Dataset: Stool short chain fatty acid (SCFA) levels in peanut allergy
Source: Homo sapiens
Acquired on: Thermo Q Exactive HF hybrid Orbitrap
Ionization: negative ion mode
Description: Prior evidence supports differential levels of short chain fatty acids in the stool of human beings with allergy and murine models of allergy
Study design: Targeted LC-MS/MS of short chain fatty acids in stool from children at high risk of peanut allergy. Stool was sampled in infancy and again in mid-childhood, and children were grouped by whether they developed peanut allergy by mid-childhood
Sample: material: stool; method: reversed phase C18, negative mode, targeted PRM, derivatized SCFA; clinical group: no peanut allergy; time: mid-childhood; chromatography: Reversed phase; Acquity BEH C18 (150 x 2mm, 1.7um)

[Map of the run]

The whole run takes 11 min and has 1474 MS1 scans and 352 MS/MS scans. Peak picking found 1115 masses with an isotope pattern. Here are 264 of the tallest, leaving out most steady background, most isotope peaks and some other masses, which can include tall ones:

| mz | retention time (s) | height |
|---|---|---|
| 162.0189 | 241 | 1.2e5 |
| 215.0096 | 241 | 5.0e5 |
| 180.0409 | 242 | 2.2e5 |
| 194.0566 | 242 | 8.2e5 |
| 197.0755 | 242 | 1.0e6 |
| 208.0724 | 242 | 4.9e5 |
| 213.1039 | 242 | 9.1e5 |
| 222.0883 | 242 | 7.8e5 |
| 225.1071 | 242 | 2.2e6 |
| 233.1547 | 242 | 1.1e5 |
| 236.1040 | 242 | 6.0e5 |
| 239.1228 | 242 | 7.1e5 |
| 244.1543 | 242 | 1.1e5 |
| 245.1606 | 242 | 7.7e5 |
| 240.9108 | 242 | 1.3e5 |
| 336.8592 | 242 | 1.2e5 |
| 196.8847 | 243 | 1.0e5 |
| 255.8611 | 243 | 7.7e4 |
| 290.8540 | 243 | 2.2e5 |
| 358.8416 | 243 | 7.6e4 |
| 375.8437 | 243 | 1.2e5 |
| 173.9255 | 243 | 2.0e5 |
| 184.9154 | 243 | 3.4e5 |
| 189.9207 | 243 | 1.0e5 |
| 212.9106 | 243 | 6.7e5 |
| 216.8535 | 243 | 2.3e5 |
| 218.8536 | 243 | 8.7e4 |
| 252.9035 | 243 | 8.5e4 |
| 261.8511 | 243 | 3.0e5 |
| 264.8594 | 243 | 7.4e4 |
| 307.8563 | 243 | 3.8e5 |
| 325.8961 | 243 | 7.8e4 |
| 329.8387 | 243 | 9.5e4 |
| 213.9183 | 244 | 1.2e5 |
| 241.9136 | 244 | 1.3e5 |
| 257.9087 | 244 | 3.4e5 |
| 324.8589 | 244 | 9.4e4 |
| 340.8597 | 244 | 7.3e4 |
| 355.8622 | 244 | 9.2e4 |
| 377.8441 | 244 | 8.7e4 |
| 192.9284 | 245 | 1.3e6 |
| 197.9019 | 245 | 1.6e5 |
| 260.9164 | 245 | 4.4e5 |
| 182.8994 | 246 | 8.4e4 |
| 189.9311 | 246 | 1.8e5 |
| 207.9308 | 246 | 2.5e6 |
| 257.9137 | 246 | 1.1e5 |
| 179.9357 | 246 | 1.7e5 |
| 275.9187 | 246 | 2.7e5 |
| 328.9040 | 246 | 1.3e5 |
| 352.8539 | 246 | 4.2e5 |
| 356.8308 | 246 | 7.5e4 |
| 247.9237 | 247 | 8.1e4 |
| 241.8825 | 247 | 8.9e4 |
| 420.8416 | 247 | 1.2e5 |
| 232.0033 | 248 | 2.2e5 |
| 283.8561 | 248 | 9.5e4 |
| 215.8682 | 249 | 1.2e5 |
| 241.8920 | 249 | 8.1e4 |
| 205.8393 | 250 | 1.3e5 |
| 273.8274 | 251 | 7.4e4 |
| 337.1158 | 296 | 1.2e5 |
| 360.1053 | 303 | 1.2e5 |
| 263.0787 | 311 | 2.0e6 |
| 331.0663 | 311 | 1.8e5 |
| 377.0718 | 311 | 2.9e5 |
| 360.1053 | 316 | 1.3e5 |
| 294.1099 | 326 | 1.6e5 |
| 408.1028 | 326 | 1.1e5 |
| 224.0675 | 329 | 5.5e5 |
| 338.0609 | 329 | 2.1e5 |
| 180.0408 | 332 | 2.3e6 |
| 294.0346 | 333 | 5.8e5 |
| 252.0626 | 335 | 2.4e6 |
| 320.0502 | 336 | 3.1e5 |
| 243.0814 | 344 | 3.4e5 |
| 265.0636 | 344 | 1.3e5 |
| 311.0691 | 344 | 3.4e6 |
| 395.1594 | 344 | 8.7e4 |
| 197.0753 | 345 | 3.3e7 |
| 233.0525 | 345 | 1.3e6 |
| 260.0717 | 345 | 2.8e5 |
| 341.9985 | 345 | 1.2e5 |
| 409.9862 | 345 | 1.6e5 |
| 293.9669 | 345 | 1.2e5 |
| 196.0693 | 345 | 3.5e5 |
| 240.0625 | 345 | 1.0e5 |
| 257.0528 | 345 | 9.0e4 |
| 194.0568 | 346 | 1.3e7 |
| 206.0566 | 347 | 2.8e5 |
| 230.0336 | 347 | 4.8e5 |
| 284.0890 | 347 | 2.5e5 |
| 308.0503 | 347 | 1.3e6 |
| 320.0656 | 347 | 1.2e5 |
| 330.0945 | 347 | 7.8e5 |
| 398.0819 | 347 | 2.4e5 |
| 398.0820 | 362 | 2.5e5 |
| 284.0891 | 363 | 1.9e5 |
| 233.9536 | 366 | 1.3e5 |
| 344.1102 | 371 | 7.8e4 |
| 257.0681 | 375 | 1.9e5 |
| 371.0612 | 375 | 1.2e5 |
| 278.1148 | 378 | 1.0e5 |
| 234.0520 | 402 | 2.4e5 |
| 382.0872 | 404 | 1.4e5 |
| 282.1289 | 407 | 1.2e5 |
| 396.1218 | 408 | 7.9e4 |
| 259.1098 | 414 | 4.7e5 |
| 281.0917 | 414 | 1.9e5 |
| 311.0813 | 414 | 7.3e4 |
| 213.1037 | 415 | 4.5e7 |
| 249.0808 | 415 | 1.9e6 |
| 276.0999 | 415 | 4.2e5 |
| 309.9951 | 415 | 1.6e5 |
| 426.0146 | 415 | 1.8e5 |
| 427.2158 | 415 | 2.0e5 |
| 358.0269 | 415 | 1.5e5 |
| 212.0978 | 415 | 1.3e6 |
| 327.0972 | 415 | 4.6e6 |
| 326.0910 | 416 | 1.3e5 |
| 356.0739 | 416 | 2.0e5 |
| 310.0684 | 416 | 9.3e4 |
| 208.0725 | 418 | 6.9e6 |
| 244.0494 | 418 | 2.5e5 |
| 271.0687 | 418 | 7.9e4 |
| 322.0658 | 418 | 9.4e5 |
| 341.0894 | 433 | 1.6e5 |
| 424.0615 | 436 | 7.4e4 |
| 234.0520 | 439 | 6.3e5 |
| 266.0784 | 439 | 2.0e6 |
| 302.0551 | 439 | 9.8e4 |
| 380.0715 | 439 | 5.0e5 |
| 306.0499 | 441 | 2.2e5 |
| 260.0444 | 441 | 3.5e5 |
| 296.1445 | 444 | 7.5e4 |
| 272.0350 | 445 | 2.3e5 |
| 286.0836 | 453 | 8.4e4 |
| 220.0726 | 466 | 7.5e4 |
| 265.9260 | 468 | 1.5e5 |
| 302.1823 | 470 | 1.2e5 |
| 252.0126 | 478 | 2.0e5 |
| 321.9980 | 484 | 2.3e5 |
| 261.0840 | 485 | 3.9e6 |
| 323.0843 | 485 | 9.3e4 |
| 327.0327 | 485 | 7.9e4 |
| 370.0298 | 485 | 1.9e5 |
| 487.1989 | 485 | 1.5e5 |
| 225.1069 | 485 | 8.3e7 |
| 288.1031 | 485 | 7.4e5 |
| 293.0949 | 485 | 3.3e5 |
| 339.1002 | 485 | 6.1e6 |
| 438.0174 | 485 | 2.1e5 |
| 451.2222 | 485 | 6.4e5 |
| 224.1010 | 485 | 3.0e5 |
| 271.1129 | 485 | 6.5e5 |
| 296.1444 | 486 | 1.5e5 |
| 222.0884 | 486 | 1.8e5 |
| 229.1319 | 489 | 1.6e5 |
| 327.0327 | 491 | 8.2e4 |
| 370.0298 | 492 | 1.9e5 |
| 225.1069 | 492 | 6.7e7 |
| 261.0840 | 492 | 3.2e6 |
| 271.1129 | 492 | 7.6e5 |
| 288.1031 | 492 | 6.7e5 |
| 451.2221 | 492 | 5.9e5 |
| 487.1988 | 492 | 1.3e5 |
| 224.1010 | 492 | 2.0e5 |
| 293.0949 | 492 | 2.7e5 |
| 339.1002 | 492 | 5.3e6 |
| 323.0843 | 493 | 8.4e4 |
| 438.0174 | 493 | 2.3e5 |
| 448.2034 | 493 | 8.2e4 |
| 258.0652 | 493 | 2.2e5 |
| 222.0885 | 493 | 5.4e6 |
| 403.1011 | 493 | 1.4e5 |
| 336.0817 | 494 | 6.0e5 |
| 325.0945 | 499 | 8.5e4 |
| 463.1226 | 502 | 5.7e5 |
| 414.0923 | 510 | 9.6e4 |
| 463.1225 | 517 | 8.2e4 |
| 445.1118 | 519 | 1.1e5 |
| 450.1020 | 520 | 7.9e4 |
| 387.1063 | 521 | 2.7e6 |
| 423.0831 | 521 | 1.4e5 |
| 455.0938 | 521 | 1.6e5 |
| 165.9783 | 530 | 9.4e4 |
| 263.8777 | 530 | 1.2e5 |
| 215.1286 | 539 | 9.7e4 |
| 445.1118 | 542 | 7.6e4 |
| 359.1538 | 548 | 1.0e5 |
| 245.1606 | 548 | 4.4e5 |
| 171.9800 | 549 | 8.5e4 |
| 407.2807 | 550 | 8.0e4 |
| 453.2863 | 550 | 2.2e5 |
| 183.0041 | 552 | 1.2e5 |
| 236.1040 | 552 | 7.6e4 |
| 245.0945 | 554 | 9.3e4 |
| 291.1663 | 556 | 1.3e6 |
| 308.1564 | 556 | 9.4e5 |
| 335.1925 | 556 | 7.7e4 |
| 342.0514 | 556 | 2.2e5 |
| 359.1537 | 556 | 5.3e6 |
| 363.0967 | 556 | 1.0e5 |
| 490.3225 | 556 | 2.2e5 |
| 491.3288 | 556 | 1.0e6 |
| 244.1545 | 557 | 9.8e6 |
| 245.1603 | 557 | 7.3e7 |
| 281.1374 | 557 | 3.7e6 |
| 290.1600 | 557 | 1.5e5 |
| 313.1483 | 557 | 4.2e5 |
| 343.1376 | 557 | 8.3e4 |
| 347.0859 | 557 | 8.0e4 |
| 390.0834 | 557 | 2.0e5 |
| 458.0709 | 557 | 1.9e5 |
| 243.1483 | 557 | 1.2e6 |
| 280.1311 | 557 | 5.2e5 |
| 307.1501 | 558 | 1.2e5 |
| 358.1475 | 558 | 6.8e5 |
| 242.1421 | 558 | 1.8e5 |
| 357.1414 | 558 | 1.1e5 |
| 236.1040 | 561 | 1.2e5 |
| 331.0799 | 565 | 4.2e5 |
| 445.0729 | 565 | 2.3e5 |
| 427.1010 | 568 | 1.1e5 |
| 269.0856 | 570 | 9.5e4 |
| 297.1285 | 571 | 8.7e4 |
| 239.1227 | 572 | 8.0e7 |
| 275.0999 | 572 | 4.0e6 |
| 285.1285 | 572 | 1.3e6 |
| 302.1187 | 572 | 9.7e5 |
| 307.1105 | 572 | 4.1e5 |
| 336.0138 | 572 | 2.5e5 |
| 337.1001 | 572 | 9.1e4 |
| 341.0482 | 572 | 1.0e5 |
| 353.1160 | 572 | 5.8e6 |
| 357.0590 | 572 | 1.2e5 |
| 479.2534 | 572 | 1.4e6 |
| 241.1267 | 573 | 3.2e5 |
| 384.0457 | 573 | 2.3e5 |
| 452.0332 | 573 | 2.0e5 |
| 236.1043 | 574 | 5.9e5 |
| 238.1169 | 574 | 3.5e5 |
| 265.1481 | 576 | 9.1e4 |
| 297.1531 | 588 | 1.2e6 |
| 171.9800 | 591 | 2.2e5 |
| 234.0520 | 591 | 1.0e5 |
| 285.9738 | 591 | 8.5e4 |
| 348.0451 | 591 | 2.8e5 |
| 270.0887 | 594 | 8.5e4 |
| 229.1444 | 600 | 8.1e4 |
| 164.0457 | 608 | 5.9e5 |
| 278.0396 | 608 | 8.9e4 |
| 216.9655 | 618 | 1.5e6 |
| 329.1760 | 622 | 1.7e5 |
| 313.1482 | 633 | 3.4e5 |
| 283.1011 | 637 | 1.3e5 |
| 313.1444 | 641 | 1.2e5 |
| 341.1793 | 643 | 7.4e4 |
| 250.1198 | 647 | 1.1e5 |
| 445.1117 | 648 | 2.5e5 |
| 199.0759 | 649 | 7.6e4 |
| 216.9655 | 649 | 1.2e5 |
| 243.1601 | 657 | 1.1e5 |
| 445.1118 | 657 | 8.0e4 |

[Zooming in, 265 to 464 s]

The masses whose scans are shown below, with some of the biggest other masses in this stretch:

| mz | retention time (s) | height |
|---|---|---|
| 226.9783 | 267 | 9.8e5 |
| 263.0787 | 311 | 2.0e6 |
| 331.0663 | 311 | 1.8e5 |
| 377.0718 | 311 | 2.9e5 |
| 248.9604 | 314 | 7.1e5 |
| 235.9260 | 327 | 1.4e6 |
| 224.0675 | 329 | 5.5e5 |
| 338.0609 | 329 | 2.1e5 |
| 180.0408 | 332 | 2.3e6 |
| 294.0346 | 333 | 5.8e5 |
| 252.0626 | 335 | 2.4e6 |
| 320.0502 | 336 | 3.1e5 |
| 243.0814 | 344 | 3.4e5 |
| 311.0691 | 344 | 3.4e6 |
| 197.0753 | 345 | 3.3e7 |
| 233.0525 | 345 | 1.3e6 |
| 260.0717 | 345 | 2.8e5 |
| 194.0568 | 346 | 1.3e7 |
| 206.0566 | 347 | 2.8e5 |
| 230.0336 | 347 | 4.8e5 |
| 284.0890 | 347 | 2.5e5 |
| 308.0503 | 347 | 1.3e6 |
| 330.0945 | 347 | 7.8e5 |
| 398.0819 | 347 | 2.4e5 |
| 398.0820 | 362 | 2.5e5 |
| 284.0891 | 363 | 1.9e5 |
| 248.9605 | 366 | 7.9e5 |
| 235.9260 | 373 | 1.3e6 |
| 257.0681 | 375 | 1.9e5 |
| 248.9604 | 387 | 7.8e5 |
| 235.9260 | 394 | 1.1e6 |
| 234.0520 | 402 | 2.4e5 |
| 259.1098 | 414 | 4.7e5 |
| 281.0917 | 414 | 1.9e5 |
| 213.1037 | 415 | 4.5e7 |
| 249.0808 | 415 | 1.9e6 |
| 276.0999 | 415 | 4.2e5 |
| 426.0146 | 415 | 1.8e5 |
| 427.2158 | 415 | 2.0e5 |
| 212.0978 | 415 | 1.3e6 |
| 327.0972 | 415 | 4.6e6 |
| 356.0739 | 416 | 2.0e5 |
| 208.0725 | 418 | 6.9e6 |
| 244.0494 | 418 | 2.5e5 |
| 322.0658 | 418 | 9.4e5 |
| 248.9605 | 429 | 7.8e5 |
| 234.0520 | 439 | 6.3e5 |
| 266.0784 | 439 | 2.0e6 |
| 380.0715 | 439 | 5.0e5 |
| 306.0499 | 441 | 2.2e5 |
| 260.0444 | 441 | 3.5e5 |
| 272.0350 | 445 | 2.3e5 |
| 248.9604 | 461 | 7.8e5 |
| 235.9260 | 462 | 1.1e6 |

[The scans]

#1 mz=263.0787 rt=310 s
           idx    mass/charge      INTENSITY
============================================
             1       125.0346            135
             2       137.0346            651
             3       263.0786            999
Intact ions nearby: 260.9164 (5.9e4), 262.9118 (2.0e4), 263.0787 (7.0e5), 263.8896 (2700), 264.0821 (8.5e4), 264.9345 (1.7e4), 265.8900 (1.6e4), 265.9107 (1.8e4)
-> Ion formula probably C11H11N4O4-. Confidence 0.85.
Fragment ions: 263.0786 = C11H11N4O4- (precursor) | 137.0346 = C6H5N2O2- | 125.0346 = C5H5N2O2-

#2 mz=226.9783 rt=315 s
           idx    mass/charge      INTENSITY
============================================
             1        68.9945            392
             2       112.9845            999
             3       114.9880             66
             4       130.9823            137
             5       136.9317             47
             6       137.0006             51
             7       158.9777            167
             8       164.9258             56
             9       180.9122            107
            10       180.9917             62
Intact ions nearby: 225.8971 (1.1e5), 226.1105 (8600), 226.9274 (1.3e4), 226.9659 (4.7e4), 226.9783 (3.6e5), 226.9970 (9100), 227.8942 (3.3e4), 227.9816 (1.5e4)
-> Likely inorganic or metal-containing ion. Confidence 0.80.

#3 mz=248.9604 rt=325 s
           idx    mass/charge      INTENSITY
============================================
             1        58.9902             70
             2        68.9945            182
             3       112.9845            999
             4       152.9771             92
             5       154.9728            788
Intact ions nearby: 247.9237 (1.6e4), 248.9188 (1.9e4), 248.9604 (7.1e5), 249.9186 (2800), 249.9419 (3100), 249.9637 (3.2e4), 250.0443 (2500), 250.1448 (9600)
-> Likely inorganic or metal-containing ion. Confidence 0.80.

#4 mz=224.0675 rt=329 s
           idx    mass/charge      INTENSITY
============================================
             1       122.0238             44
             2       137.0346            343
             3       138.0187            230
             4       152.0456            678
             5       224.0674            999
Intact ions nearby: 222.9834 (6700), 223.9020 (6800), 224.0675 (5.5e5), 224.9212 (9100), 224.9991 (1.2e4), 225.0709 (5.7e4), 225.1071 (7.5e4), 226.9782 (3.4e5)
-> [M-H]- of C9H11N3O4, probably 2-hydroxy-N'-(4-nitrophenyl)propanehydrazide, CC(O)C(=O)NNc1ccc([N+](=O)[O-])cc1. Confidence 0.72.
Ranked candidates for C9H11N3O4 [M-H]-: 2-hydroxy-N'-(4-nitrophenyl)propanehydrazide, CC(O)C(=O)NNc1ccc([N+](=O)[O-])cc1: 0.72 | something else: 0.28
Fragment ions: 224.0674 = C9H10N3O4- (precursor) | 152.0456 = C6H6N3O2- (piece *NNc1ccc([N+](=O)[O-])cc1) | 138.0187 = C6H4NO3- | 137.0346 = C6H5N2O2- (piece *Nc1ccc([N+](=O)[O-])cc1) | 122.0238 = C6H4NO2- (piece *c1ccc([N+](=O)[O-])cc1)

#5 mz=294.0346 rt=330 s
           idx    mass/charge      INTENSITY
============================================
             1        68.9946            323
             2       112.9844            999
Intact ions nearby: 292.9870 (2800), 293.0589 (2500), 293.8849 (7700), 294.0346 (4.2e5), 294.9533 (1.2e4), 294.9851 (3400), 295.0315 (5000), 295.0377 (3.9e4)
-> Ion C9H7F3N3O5-, likely [M+CF3COO]- of C7H7N3O3; structure open. This ion alone may not settle the call. Confidence 0.72.
Fragment ions: 112.9844 = C2F3O2- | 68.9946 = CF3-

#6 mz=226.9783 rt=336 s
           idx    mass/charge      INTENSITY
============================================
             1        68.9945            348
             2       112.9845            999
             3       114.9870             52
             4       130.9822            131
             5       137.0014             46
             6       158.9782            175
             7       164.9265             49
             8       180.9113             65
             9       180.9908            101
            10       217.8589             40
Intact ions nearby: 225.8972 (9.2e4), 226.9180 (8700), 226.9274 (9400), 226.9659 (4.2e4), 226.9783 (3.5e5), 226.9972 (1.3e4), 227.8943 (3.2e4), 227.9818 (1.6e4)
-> Likely inorganic or metal-containing ion. Confidence 0.80.

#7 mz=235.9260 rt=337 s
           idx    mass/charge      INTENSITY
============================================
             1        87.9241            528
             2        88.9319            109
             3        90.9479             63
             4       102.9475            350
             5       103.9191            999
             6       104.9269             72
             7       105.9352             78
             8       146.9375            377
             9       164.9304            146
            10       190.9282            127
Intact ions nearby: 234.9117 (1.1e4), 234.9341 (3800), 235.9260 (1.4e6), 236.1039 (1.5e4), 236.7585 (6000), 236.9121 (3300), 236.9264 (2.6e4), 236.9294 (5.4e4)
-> Likely inorganic or metal-containing ion. Confidence 0.80.

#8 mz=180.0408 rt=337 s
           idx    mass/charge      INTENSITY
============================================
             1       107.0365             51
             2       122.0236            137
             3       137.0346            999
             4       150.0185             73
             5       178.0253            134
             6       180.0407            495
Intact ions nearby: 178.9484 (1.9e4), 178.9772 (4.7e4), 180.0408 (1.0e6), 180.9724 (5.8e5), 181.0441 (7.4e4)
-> Ion C7H6N3O3-, likely [M-H]- of C7H7N3O3; structure open. Confidence 0.77.
Ranked candidates for C7H7N3O3 [M-H]-: N-(4-nitroanilino)formamide, O=CNNc1ccc([N+](=O)[O-])cc1: 0.23 | 2-hydrazinyl-5-nitrobenzaldehyde, NNc1ccc([N+](=O)[O-])cc1C=O: 0.05 | something else: 0.72
Fragment ions: 180.0407 = C7H6N3O3- (precursor) | 137.0346 = C6H5N2O2- | 122.0236 = C6H4NO2-

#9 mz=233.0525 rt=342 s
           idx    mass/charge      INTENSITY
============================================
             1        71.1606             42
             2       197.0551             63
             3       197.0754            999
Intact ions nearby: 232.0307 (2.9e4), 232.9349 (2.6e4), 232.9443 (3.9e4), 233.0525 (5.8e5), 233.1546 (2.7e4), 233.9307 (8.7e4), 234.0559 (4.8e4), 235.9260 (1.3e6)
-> Ion formula probably C9H14ClN2OS-. This scan alone may not settle the call. Confidence 0.83.
Fragment ions: 197.0754 = C9H13N2OS-

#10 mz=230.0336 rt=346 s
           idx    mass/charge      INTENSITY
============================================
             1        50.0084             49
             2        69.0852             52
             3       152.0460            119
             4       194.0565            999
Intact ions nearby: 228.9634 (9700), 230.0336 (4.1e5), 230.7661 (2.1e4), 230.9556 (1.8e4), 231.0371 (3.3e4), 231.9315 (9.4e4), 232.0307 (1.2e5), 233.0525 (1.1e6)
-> Ion formula probably C8H9ClN3O3-. Confidence 0.89.
Fragment ions: 194.0565 = C8H8N3O3- | 152.0460 = C6H6N3O2-

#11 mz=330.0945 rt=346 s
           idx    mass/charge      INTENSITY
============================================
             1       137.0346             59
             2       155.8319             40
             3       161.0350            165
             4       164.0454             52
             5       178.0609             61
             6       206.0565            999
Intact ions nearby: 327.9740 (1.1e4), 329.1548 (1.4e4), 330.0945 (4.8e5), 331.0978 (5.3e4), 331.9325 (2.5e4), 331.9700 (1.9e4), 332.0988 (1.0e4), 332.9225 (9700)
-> Ion formula probably C12H16N3O8-. This scan alone may not settle the call. Confidence 0.73.
Fragment ions: 206.0565 = C9H8N3O3- | 178.0609 = C8H8N3O2- | 164.0454 = C7H6N3O2- | 161.0350 = C8H5N2O2- | 137.0346 = C6H5N2O2-

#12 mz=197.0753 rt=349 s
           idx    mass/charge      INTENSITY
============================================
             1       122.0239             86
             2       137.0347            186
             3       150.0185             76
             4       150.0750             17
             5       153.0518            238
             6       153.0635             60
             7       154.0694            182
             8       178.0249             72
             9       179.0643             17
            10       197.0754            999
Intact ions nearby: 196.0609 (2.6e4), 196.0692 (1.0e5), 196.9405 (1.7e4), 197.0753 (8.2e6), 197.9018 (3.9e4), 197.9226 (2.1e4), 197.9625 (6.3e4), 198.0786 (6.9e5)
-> Comes out with scan 9, and together they fit one molecule, C9H14N2OS, as [M+Cl]- there and [M-H]- here. Without that clue: Precursor loses HNCO to 154.0694.

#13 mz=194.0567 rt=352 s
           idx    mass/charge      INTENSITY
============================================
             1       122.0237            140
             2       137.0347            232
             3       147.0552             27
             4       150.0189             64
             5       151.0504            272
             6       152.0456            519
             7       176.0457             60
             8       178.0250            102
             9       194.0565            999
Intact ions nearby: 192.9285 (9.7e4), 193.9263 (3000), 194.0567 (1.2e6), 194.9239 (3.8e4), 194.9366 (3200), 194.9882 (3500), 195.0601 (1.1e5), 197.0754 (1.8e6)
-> Appears at about the same time as scan 10, and the two masses fit one molecule, C8H9N3O3, as [M+Cl]- there and [M-H]- here. Tentatively N'-(4-nitrophenyl)acetohydrazide, CC(=O)NNc1ccc([N+](=O)[O-])cc1 or a related isomer (C8H9N3O3, [M-H]-). Confidence 0.51.
Ranked candidates for C8H9N3O3 [M-H]-: N'-(4-nitrophenyl)acetohydrazide, CC(=O)NNc1ccc([N+](=O)[O-])cc1: 0.33 | something else: 0.67
Fragment ions: 194.0565 = C8H8N3O3- (precursor) | 178.0250 = C7H4N3O3- | 176.0457 = C8H6N3O2- | 152.0456 = C6H6N3O2- | 151.0504 = C7H7N2O2- | 150.0189 = C7H4NO3- | 137.0347 = C6H5N2O2- | 122.0237 = C6H4NO2-

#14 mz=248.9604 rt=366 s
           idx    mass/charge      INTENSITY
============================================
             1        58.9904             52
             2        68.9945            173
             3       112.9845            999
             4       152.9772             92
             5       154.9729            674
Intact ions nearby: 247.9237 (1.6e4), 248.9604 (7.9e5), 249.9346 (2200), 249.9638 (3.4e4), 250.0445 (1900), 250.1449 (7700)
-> Likely inorganic or metal-containing ion. Confidence 0.80.

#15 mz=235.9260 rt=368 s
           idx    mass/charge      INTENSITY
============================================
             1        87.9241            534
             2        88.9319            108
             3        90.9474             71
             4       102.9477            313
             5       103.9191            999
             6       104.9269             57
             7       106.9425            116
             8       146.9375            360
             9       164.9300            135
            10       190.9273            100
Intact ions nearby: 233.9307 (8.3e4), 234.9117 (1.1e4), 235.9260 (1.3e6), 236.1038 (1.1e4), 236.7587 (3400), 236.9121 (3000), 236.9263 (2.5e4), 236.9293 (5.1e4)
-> Likely inorganic or metal-containing ion. Confidence 0.80.

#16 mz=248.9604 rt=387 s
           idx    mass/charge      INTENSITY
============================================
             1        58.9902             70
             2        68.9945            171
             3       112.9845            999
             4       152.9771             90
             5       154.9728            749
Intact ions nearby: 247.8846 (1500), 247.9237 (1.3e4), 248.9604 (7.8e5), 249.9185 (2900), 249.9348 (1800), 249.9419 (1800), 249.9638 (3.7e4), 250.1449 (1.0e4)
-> Likely inorganic or metal-containing ion. Confidence 0.80.

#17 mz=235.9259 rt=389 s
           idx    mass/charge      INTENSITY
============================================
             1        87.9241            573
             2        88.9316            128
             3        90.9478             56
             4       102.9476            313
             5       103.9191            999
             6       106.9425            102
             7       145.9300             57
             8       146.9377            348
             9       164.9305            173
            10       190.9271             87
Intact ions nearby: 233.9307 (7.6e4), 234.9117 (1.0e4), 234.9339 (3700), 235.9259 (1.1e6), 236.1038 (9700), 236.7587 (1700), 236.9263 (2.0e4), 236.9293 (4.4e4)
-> Likely inorganic or metal-containing ion. Confidence 0.80.

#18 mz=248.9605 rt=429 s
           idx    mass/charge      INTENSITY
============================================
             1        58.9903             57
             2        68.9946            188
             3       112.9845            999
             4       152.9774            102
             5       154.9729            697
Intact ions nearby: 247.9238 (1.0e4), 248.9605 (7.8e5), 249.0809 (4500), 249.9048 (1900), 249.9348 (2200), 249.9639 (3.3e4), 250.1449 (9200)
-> Likely inorganic or metal-containing ion. Confidence 0.80.

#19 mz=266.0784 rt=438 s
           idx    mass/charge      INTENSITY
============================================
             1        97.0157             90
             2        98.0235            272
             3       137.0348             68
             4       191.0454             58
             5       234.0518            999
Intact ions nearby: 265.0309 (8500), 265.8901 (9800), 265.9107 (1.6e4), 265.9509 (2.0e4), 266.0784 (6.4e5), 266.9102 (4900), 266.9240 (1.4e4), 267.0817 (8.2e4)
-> Precursor loses CH4O to 234.0518. Candidate ion formulas, none certain: C11H12N3O5-, score 0.30.

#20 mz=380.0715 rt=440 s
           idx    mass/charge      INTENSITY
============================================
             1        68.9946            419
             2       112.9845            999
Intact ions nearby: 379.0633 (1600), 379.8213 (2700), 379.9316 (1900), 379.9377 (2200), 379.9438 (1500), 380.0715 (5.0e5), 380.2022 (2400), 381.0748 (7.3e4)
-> Likely inorganic or metal-containing ion. Confidence 0.65.

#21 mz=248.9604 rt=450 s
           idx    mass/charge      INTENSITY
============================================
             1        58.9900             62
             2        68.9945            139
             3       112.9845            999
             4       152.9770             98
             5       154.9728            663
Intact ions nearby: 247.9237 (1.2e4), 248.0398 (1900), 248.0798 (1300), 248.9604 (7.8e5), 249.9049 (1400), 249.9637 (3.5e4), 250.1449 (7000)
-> Likely inorganic or metal-containing ion. Confidence 0.80.

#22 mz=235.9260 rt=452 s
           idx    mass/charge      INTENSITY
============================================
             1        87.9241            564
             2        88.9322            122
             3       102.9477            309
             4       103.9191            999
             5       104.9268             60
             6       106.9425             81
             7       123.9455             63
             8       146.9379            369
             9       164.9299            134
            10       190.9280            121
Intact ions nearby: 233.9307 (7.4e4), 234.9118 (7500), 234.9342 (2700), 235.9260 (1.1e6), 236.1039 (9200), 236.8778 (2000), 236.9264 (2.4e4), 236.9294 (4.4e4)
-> Likely inorganic or metal-containing ion. Confidence 0.80.

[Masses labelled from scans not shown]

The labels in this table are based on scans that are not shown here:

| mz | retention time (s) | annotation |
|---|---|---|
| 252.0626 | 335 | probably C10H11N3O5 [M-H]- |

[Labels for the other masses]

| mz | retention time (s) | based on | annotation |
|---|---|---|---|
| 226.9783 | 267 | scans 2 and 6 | probably an inorganic or metal-containing ion |
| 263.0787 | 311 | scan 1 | tentatively C11H11N4O4-, which with 331.0663 and 377.0718 fits [M-H]- of C11H12N4O4 |
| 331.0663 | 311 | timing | probably [M-H+HCOONa]- of the molecule that gives 263.0787 (tentatively C11H12N4O4) |
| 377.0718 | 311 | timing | probably [M+CF3COO]- of the molecule that gives 263.0787 (tentatively C11H12N4O4) |
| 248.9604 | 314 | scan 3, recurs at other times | probably an inorganic or metal-containing ion (perhaps background, or a peak's tail) |
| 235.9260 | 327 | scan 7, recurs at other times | probably an inorganic or metal-containing ion (perhaps background, or a peak's tail) |
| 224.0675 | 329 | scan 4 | likely 2-hydroxy-N'-(4-nitrophenyl)propanehydrazide, C9H11N3O4 [M-H]- |
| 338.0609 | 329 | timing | probably [M+CF3COO]- of the molecule that gives 224.0675 (likely 2-hydroxy-N'-(4-nitrophenyl)propanehydrazide) |
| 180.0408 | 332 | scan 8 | probably C7H7N3O3 [M-H]- |
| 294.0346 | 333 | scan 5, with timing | probably [M+CF3COO]- of the molecule that gives 180.0408 (C7H7N3O3) |
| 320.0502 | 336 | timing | probably [M-H+HCOONa]- of the molecule that gives 252.0626 (C10H11N3O5) |
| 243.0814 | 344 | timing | probably [M+HCOO]- of the molecule that gives 233.0525 (tentatively C9H14N2OS) |
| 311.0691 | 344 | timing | probably [M+CF3COO]- of the molecule that gives 233.0525 (tentatively C9H14N2OS) |
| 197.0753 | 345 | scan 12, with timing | probably [M-H]- of the molecule that gives 233.0525 (tentatively C9H14N2OS) |
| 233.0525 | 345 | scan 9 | tentatively C9H14ClN2OS-, which with 197.0753, 243.0814, 260.0717 and 311.0691 fits [M+Cl]- of C9H14N2OS |
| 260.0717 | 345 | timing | probably [M+NO3]- of the molecule that gives 233.0525 (tentatively C9H14N2OS) |
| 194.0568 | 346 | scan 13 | tentatively N'-(4-nitrophenyl)acetohydrazide or an isomer, C8H9N3O3 [M-H]- |
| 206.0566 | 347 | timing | probably an in-source fragment of the molecule that gives 330.0945 (tentatively C11H15N3O6) |
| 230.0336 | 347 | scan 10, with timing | probably [M+Cl]- of the molecule that gives 194.0568 (tentatively N'-(4-nitrophenyl)acetohydrazide or an isomer) |
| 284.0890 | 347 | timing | probably [M-H]- of the molecule that gives 330.0945 (tentatively C11H15N3O6) |
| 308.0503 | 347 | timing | probably [M+CF3COO]- of the molecule that gives 194.0568 (tentatively N'-(4-nitrophenyl)acetohydrazide or an isomer) |
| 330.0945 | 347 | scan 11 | tentatively C12H16N3O8-, which with 284.0890, 398.0819 and 206.0566 fits [M+HCOO]- of C11H15N3O6 |
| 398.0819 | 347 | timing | probably [M+HCOO+HCOONa]- of the molecule that gives 330.0945 (tentatively C11H15N3O6) |
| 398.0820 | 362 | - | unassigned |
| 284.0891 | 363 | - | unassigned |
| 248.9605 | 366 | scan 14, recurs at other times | probably an inorganic or metal-containing ion (perhaps background, or a peak's tail) |
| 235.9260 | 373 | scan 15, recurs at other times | probably an inorganic or metal-containing ion (perhaps background, or a peak's tail) |
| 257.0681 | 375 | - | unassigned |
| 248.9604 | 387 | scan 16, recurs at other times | probably an inorganic or metal-containing ion (perhaps background, or a peak's tail) |
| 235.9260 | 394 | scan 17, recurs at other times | probably an inorganic or metal-containing ion (perhaps background, or a peak's tail) |
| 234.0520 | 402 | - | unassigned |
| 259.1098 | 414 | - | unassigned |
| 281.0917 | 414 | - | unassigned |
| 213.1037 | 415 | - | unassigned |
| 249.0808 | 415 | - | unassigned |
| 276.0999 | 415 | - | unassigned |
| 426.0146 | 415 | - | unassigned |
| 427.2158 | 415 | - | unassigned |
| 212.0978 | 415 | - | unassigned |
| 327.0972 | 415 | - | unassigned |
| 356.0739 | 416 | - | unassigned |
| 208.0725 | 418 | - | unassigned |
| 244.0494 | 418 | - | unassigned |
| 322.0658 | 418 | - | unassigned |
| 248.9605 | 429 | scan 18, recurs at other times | probably an inorganic or metal-containing ion (perhaps background, or a peak's tail) |
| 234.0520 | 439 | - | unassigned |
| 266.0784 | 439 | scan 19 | unassigned |
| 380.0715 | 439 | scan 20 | probably an inorganic or metal-containing ion |
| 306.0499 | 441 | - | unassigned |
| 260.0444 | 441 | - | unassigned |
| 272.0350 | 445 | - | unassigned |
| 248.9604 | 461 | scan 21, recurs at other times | probably an inorganic or metal-containing ion (perhaps background, or a peak's tail) |
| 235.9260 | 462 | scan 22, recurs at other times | probably an inorganic or metal-containing ion (perhaps background, or a peak's tail) |

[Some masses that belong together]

- At 311 s, 3 masses probably come from one molecule, C11H12N4O4: 263.0787 [M-H]-, 331.0663 [M-H+HCOONa]- and 377.0718 [M+CF3COO]-.
- At 329 s, 2 masses probably come from one molecule, likely 2-hydroxy-N'-(4-nitrophenyl)propanehydrazide (C9H11N3O4): 224.0675 [M-H]- and 338.0609 [M+CF3COO]-.
- At 332 s, 2 masses probably come from one molecule, C7H7N3O3: 180.0408 [M-H]- and 294.0346 [M+CF3COO]-.
- At 335 s, 2 masses probably come from one molecule, C10H11N3O5: 252.0626 [M-H]- and 320.0502 [M-H+HCOONa]-.
- At 345 s, 5 masses probably come from one molecule, C9H14N2OS: 233.0525 [M+Cl]-, 197.0753 [M-H]-, 243.0814 [M+HCOO]-, 260.0717 [M+NO3]- and 311.0691 [M+CF3COO]-.
- At 346 s, 3 masses probably come from one molecule, tentatively N'-(4-nitrophenyl)acetohydrazide or an isomer (C8H9N3O3): 194.0568 [M-H]-, 230.0336 [M+Cl]- and 308.0503 [M+CF3COO]-.
- At 347 s, 4 masses probably come from one molecule, C11H15N3O6: 330.0945 [M+HCOO]-, 284.0890 [M-H]-, 398.0819 [M+HCOO+HCOONa]- and 206.0566 fragment.